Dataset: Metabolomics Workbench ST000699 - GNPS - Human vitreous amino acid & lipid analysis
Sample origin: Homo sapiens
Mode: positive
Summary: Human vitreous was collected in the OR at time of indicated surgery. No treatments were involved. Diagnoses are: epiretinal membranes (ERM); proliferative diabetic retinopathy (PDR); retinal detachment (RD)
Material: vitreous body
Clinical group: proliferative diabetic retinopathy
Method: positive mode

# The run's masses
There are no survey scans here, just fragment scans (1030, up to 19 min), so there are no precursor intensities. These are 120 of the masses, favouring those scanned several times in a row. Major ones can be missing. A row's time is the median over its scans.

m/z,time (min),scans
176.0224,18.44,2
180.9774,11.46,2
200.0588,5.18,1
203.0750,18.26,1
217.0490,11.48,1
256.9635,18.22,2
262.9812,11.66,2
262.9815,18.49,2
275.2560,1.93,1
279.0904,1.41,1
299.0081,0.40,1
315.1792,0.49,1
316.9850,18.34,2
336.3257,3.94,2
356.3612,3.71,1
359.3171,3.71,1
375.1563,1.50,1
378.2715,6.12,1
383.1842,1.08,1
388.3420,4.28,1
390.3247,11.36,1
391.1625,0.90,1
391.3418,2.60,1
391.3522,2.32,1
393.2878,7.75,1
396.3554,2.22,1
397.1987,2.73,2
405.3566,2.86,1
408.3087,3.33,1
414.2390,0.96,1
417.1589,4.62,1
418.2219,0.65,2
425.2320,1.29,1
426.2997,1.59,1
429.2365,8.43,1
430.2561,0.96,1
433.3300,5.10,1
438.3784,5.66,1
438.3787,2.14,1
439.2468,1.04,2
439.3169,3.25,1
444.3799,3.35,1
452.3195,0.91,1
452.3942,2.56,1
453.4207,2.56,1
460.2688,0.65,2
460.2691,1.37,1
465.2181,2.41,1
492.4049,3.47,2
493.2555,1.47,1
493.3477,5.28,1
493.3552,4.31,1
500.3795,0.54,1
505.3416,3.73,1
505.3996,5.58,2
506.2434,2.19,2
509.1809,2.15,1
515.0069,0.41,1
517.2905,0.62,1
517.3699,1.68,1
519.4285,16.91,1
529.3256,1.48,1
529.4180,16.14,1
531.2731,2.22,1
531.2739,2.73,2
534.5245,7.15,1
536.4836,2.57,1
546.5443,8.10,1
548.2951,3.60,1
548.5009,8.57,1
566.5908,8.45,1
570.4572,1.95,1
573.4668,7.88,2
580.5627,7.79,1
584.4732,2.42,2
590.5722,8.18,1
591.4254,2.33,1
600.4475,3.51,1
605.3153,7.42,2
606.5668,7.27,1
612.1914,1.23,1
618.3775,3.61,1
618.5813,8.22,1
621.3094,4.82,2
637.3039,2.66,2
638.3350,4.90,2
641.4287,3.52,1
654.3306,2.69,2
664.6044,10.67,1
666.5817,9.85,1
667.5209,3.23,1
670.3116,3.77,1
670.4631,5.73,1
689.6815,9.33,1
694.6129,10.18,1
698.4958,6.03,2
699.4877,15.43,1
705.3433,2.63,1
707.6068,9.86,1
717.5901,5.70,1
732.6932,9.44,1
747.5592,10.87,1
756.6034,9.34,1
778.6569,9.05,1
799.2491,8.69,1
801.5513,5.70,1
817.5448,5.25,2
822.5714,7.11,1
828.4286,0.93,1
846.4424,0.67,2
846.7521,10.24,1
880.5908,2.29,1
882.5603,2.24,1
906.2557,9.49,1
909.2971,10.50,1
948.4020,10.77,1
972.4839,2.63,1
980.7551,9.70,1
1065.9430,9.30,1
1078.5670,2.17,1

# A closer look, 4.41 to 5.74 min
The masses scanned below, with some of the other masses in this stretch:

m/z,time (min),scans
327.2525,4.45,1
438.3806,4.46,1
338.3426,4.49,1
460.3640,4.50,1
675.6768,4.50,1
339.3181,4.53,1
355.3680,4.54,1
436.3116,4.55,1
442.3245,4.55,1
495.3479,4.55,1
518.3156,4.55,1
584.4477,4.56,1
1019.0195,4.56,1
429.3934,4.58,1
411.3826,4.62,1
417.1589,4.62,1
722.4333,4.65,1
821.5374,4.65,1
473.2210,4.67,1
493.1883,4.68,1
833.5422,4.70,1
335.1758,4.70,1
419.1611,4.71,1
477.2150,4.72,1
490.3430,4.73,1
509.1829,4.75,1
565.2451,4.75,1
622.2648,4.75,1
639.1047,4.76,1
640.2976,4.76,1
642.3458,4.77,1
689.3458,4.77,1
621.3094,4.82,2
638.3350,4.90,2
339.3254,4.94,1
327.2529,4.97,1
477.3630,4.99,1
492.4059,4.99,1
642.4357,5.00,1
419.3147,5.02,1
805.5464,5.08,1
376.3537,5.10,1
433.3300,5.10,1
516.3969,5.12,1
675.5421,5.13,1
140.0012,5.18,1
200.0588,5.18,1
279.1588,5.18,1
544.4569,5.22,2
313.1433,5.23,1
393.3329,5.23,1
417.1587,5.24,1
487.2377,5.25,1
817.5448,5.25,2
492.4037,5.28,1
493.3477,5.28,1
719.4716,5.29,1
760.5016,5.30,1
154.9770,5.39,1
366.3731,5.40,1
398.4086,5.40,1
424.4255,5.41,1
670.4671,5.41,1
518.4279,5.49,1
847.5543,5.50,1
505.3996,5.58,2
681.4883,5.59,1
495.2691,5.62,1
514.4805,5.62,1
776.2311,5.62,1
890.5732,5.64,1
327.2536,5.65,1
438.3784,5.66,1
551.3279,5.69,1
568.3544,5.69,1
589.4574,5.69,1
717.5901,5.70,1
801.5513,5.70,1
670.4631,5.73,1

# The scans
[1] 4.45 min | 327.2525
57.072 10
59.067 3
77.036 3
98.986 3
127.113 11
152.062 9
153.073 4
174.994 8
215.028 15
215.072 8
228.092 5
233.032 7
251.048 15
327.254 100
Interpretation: Tentative composition C19H35O4+. The call may need more than this one scan.

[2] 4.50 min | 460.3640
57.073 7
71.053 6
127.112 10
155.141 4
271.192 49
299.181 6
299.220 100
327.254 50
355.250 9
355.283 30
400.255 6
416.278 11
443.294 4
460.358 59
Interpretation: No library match. Tentative formulas, best first: C25H50NO6+ 0.59. Assuming C25H50NO6+: assigned product ions: 355.283 C21H39O4+, 327.254 C19H35O4+, 299.220 C17H31O4+, 271.192 C15H27O4+, 127.112 C8H15O+.

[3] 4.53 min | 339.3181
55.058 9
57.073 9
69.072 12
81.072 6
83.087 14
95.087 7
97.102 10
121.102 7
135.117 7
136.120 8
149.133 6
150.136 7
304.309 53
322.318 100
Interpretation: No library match. No formula scored well. Small ions: 135.117 C10H15+, 121.102 C9H13+, 97.102 C7H13+.

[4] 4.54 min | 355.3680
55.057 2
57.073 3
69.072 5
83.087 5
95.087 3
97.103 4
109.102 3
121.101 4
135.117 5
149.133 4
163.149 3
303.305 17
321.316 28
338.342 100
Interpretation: Tentative composition C22H47N2O+. Estimated probability 0.81.
Fragment ions:
- 135.117: C10H15+
- 338.342: C22H44NO+ (NH3 lost)

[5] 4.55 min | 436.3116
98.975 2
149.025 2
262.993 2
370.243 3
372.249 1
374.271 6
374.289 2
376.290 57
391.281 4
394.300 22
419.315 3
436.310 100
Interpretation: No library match. No formula scored well. Losses from the precursor: C2H2O to 394.300, C2H4O2 to 376.290.

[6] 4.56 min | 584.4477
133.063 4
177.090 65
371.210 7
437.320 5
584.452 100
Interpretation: Tentative composition C33H62NO7+. A better scan would help confirm this. Estimated probability 0.73.
Fragment ions:
- 177.090: C11H13O2+
- 584.452: C33H62NO7+ (precursor)

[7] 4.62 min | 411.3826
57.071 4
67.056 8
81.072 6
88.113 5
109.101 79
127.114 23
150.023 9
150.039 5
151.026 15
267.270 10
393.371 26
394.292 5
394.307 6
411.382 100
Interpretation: Tentative composition C26H51O3+. A better scan would help confirm this. Estimated probability 0.74.
Fragment ions:
- 57.071: C4H9+
- 109.101: C8H13+
- 267.270: C18H35O+
- 393.371: C26H49O2+ (H2O lost)
- 411.382: C26H51O3+ (precursor)

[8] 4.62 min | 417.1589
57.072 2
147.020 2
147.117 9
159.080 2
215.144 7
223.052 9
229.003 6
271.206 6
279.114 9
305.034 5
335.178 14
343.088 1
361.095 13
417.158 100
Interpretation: Tentatively CC(C)(C)c1ccc(OP2OCC3(COP(O)OC3)CO2)c(C(C)(C)C)c1 (C19H30O6P2, [M+H]+). Estimated probability 0.69. Likely class: Benzene and substituted derivatives.
Structure candidates for C19H30O6P2 [M+H]+, most likely first:
- CC(C)(C)c1ccc(OP2OCC3(COP(O)OC3)CO2)c(C(C)(C)C)c1, p=0.69
- none of these, p=0.31
Fragment ions:
- 147.020: C5H8O3P+
- 147.117: C11H15+
- 159.080: C11H11O+
- 215.144: C15H19O+
- 223.052: C11H12O3P+
- 229.003: C5H11O6P2+
- 305.034: C11H15O6P2+
- 335.178: C19H28O3P+ (H3O3P lost)
- 343.088: C15H21O5P2+ (C4H10O lost)
- 361.095: C15H23O6P2+ (C4H8 lost)
- 417.158: C19H31O6P2+ (precursor)

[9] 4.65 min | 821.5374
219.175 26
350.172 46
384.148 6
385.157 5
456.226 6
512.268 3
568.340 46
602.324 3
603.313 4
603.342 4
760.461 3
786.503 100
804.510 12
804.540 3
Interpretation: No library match. No formula scored well. Losses from the precursor: NH3 to 804.510, H2O + NH3 to 786.503.

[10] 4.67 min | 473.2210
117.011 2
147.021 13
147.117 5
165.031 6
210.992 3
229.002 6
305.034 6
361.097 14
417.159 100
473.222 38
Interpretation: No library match. Tentative formulas, best first: C23H39O6P2+ 0.24. Losses from the precursor: C4H8 to 417.159.

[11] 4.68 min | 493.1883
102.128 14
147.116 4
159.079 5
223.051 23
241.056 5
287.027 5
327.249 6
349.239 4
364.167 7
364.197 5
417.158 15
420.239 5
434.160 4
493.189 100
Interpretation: Tentative composition C25H35O6P2+. A better scan would help confirm this.

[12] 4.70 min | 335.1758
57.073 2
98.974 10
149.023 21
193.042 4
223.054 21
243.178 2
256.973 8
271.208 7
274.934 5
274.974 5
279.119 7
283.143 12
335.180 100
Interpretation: Tentative composition C19H28O3P+. Possibly formed in the source.

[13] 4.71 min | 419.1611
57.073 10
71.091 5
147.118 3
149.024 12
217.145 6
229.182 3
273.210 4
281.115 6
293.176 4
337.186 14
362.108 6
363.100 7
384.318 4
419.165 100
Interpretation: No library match. No formula scored well. Losses from the precursor: C4H8 to 363.100. Small ions: 147.118 C11H15+.

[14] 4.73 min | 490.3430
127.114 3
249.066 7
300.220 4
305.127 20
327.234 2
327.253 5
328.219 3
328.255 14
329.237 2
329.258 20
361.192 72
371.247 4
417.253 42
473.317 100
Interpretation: Tentative composition C29H49NO3P+. Estimated probability 0.78. Likely class: Benzene and substituted derivatives.
Fragment ions:
- 361.192: C21H30O3P+
- 417.253: C25H38O3P+ (C4H11N lost)
- 473.317: C29H46O3P+ (NH3 lost)

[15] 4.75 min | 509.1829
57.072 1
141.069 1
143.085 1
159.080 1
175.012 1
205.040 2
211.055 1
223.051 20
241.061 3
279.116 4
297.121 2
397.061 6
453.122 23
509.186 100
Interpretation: Reads as metal adduct ion. Estimated probability 0.66.

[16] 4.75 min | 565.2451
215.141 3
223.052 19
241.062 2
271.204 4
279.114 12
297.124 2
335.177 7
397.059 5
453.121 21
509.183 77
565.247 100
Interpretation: Tentative composition C29H43O7P2+. Estimated probability 0.58.
Fragment ions:
- 223.052: C11H12O3P+
- 271.204: C19H27O+
- 397.059: C17H19O7P2+
- 453.121: C21H27O7P2+
- 509.183: C25H35O7P2+ (C4H8 lost)
- 565.247: C29H43O7P2+ (precursor)

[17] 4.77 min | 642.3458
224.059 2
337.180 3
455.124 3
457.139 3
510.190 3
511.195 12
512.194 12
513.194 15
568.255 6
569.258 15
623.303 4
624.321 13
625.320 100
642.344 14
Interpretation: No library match. Tentative formulas, best first: C39H46F2N3O3+ 0.10. Losses from the precursor: NH3 to 625.320.

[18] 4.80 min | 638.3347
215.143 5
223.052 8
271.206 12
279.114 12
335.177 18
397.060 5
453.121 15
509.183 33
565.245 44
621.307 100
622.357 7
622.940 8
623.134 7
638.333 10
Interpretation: Tentative composition C33H54NO7P2+. Estimated probability 0.59.
Structure candidates for C33H50O7P2 [M+NH4]+, most likely first:
- CC(C)(C)c1ccc(OP2OCC3(CO2)COP(=O)(Oc2ccc(C(C)(C)C)cc2C(C)(C)C)OC3)c(C(C)(C)C)c1, p=0.30
- none of these, p=0.70
Fragment ions:
- 215.143: C15H19O+
- 223.052: C11H12O3P+
- 271.206: C19H27O+
- 397.060: C17H19O7P2+
- 453.121: C21H27O7P2+
- 509.183: C25H35O7P2+
- 565.245: C29H43O7P2+ (C4H11N lost)
- 621.307: C33H51O7P2+ (NH3 lost)
- 638.333: C33H54NO7P2+ (precursor)

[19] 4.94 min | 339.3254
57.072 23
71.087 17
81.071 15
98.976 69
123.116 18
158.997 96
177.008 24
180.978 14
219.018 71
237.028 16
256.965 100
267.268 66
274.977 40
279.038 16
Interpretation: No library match. No formula scored well. Small ions: 123.116 C9H15+.

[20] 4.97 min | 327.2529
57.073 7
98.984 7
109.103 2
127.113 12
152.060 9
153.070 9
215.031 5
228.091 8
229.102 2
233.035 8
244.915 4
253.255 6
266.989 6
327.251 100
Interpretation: Tentative composition C19H35O4+. The call may need more than this one scan.

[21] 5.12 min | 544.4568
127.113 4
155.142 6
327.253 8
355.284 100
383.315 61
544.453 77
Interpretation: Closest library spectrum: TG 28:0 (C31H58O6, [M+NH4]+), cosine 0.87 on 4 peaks; too weak to name it. Tentative formulas, best first: C31H62NO6+ 0.86. Assuming C31H62NO6+: peaks explained: 383.315 C23H43O4+, 355.284 C21H39O4+, 327.253 C19H35O4+, 155.142 C10H19O+.

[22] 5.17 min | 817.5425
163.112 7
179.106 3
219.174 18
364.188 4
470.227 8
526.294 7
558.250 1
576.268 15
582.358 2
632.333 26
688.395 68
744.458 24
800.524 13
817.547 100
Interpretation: Tentative composition C48H73N4O7+. A better scan would help confirm this. Estimated probability 0.67.
Fragment ions:
- 163.112: C11H15O+
- 219.174: C15H23O+
- 364.188: C18H26N3O5+
- 470.227: C25H32N3O6+
- 576.268: C32H38N3O7+
- 632.333: C36H46N3O7+
- 688.395: C40H54N3O7+
- 744.458: C44H62N3O7+ (C4H11N lost)
- 800.524: C48H70N3O7+ (NH3 lost)
- 817.547: C48H73N4O7+ (precursor)

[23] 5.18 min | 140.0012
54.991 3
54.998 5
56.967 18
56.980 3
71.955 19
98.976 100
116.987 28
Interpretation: Reads as inorganic or metal-containing ion. Estimated probability 0.80.

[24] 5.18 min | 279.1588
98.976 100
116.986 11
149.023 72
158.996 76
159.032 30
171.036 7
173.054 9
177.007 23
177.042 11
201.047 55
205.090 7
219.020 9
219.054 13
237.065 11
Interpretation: Reads as calcium adduct ion (CaC10H27N2O4+). Estimated probability 0.73.

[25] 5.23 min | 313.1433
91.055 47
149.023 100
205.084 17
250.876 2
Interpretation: [M+H]+ of C19H20O4; probably Benzyl butyl phthalate, CCCCOC(=O)c1ccccc1C(=O)OCc1ccccc1 or a near isomer. Estimated probability 0.81. Likely class: Benzene and substituted derivatives.
Structure candidates for C19H20O4 [M+H]+, most likely first:
- Benzyl butyl phthalate, CCCCOC(=O)c1ccccc1C(=O)OCc1ccccc1, p=0.45
- none of these, p=0.55
Fragment ions:
- 91.055: C7H7+
- 149.023: C8H5O3+

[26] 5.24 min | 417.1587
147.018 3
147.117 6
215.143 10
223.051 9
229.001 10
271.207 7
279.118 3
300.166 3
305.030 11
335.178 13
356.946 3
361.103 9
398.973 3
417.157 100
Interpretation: Tentatively CC(C)(C)c1ccc(OP2OCC3(COP(O)OC3)CO2)c(C(C)(C)C)c1 (C19H30O6P2, [M+H]+). A better scan would help confirm this. Estimated probability 0.52.
Structure candidates for C19H30O6P2 [M+H]+, most likely first:
- CC(C)(C)c1ccc(OP2OCC3(COP(O)OC3)CO2)c(C(C)(C)C)c1, p=0.52
- none of these, p=0.48
Fragment ions:
- 147.117: C11H15+
- 215.143: C15H19O+
- 229.001: C5H11O6P2+
- 335.178: C19H28O3P+ (H3O3P lost)
- 417.157: C19H31O6P2+ (precursor)

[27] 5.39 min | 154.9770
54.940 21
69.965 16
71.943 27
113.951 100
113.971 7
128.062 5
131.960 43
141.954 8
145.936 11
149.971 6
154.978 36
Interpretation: Reads as inorganic or metal-containing ion. Estimated probability 0.80.

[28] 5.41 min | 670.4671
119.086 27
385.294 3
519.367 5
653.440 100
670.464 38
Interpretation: C40H64NO7+; most likely C40H60O7 as [M+NH4]+. No structure assigned. Estimated probability 0.79.
Fragment ions:
- 119.086: C9H11+
- 519.367: C31H51O6+
- 653.440: C40H61O7+ (NH3 lost)
- 670.464: C40H64NO7+ (precursor)

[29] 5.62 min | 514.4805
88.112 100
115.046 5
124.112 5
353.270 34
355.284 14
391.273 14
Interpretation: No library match. No formula scored well. Small ions: 124.112 C8H14N+, 88.112 C5H14N+.

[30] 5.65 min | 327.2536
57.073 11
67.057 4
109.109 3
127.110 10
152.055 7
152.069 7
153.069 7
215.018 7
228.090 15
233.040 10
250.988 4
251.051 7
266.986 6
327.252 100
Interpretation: Tentative composition C19H35O4+. A better scan would help confirm this.

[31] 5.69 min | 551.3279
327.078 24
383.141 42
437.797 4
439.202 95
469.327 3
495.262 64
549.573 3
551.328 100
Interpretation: Tentatively bis(2,4-ditert-butylphenyl) phenyl phosphate, CC(C)(C)c1ccc(OP(=O)(Oc2ccccc2)Oc2ccc(C(C)(C)C)cc2C(C)(C)C)c(C(C)(C)C)c1 (C34H47O4P, [M+H]+). Estimated probability 0.55. Likely class: Organic phosphoric acids and derivatives.
Structure candidates for C34H47O4P [M+H]+, most likely first:
- bis(2,4-ditert-butylphenyl) phenyl phosphate, CC(C)(C)c1ccc(OP(=O)(Oc2ccccc2)Oc2ccc(C(C)(C)C)cc2C(C)(C)C)c(C(C)(C)C)c1, p=0.55
- none of these, p=0.45
Fragment ions:
- 327.078: C18H16O4P+
- 383.141: C22H24O4P+
- 439.202: C26H32O4P+
- 551.328: C34H48O4P+ (precursor)

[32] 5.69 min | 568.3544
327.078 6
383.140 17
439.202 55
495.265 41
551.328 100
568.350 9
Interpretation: Appears at about the same time as scan 31, and the two masses fit one molecule, C34H47O4P, as [M+H]+ there and [M+NH4]+ here. So this ion is probably C34H51NO4P+.
Structure candidates for C34H47O4P [M+NH4]+, most likely first:
- bis(2,4-ditert-butylphenyl) phenyl phosphate, CC(C)(C)c1ccc(OP(=O)(Oc2ccccc2)Oc2ccc(C(C)(C)C)cc2C(C)(C)C)c(C(C)(C)C)c1, p=0.22
- CC(C)(C)c1ccc(OP(=O)(Oc2ccc(C(C)(C)C)cc2)Oc2ccc(C(C)(C)C)cc2C(C)(C)C)cc1 (in silico), p=0.12
- none of these, p=0.66
Fragment ions:
- 327.078: C18H16O4P+
- 383.140: C22H24O4P+
- 439.202: C26H32O4P+
- 495.265: C30H40O4P+ (C4H11N lost)
- 551.328: C34H48O4P+ (NH3 lost)
- 568.350: C34H51NO4P+ (precursor)

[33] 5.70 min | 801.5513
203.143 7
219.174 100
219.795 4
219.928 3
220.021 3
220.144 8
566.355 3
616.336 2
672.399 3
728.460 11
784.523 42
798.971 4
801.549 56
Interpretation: Tentatively Irganox 3114, CC(C)(C)c1cc(Cn2c(=O)n(Cc3cc(C(C)(C)C)c(O)c(C(C)(C)C)c3)c(=O)n(Cc3cc(C(C)(C)C)c(O)c(C(C)(C)C)c3)c2=O)cc(C(C)(C)C)c1O (C48H69N3O6, [M+NH4]+). Estimated probability 0.66. Likely class: Benzene and substituted derivatives.
Structure candidates for C48H69N3O6 [M+NH4]+, most likely first:
- Irganox 3114, CC(C)(C)c1cc(Cn2c(=O)n(Cc3cc(C(C)(C)C)c(O)c(C(C)(C)C)c3)c(=O)n(Cc3cc(C(C)(C)C)c(O)c(C(C)(C)C)c3)c2=O)cc(C(C)(C)C)c1O, p=0.66
- none of these, p=0.34
Fragment ions:
- 203.143: C14H19O+
- 219.174: C15H23O+
- 220.144: C12H18N3O+
- 728.460: C44H62N3O6+ (C4H11N lost)
- 784.523: C48H70N3O6+ (NH3 lost)
- 801.549: C48H73N4O6+ (precursor)

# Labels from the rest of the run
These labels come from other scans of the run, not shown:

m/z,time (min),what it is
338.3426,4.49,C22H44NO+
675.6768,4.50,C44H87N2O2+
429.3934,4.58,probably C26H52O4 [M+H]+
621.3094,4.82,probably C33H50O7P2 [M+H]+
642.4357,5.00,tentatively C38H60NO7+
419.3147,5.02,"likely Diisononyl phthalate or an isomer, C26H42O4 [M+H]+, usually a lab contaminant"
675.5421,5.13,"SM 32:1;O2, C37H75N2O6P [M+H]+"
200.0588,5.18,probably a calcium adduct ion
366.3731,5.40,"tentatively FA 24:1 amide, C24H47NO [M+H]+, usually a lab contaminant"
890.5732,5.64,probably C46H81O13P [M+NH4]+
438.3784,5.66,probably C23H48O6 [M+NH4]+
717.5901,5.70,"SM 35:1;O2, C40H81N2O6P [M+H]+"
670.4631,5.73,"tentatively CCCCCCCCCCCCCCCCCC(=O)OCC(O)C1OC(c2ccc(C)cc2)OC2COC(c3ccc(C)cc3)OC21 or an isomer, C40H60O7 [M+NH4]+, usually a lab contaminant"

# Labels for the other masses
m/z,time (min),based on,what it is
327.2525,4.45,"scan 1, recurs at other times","tentatively C19H35O4+ (perhaps background, or a peak's tail)"
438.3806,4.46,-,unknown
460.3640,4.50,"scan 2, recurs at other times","unknown (perhaps background, or a peak's tail)"
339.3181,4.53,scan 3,unknown
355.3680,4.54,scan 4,tentatively C22H47N2O+
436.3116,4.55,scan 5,unknown
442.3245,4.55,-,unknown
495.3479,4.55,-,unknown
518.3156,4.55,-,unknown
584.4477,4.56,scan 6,tentatively C33H62NO7+
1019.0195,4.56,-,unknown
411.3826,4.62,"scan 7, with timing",probably [M+H-H2O]+ of the molecule that gives 429.3934 (C26H52O4)
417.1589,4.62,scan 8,"tentatively CC(C)(C)c1ccc(OP2OCC3(COP(O)OC3)CO2)c(C(C)(C)C)c1, C19H30O6P2 [M+H]+, usually a lab contaminant"
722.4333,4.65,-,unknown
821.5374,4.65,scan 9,unknown
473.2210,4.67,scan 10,unknown
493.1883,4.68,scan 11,tentatively C25H35O6P2+
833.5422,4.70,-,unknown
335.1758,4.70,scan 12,tentatively C19H28O3P+
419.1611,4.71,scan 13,unknown
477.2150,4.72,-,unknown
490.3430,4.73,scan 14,tentatively C29H49NO3P+
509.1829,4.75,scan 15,probably a metal adduct ion
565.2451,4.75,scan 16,tentatively C29H43O7P2+
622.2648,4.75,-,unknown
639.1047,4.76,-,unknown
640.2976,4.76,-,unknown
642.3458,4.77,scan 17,unknown
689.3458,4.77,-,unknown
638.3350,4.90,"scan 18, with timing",probably [M+NH4]+ of the molecule that gives 621.3094 (C33H50O7P2)
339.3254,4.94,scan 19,unknown
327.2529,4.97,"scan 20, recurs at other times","tentatively C19H35O4+ (perhaps background, or a peak's tail)"
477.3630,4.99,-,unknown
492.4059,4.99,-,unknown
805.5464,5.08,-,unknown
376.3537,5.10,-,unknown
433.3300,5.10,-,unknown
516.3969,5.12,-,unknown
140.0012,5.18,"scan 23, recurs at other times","probably an inorganic or metal-containing ion (perhaps background, or a peak's tail)"
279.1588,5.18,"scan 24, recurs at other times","probably a calcium adduct ion (perhaps background, or a peak's tail)"
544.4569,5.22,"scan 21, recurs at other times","unknown (perhaps background, or a peak's tail)"
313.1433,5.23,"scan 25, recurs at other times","likely Benzyl butyl phthalate or an isomer, C19H20O4 [M+H]+, usually a lab contaminant (perhaps background, or a peak's tail)"
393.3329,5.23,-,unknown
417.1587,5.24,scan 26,"tentatively CC(C)(C)c1ccc(OP2OCC3(COP(O)OC3)CO2)c(C(C)(C)C)c1, C19H30O6P2 [M+H]+, usually a lab contaminant"
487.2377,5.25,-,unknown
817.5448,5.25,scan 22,tentatively C48H73N4O7+
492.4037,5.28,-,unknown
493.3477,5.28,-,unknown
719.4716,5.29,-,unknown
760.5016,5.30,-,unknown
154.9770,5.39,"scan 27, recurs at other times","probably an inorganic or metal-containing ion (perhaps background, or a peak's tail)"
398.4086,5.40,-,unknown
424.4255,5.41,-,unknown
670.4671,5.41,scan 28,probably C40H60O7 [M+NH4]+
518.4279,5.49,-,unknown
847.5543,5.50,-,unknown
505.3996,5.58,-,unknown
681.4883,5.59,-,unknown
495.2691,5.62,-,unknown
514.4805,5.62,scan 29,unknown
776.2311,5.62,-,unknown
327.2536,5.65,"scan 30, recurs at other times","tentatively C19H35O4+ (perhaps background, or a peak's tail)"
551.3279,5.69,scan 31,"tentatively bis(2,4-ditert-butylphenyl) phenyl phosphate, C34H47O4P [M+H]+, usually a lab contaminant"
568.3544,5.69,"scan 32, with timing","probably [M+NH4]+ of the molecule that gives 551.3279 (tentatively bis(2,4-ditert-butylphenyl) phenyl phosphate), usually a lab contaminant"
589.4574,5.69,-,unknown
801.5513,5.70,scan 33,"tentatively Irganox 3114, C48H69N3O6 [M+NH4]+, usually a lab contaminant"

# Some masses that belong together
- At 4.58 min, 2 masses probably come from one molecule, C26H52O4: 429.3934 [M+H]+ and 411.3826 [M+H-H2O]+.
- At 4.82 min, 2 masses probably come from one molecule, C33H50O7P2: 621.3094 [M+H]+ and 638.3350 [M+NH4]+.
- At 5.69 min, 2 masses probably come from one molecule, tentatively bis(2,4-ditert-butylphenyl) phenyl phosphate (C34H47O4P), usually a lab contaminant: 551.3279 [M+H]+ and 568.3544 [M+NH4]+.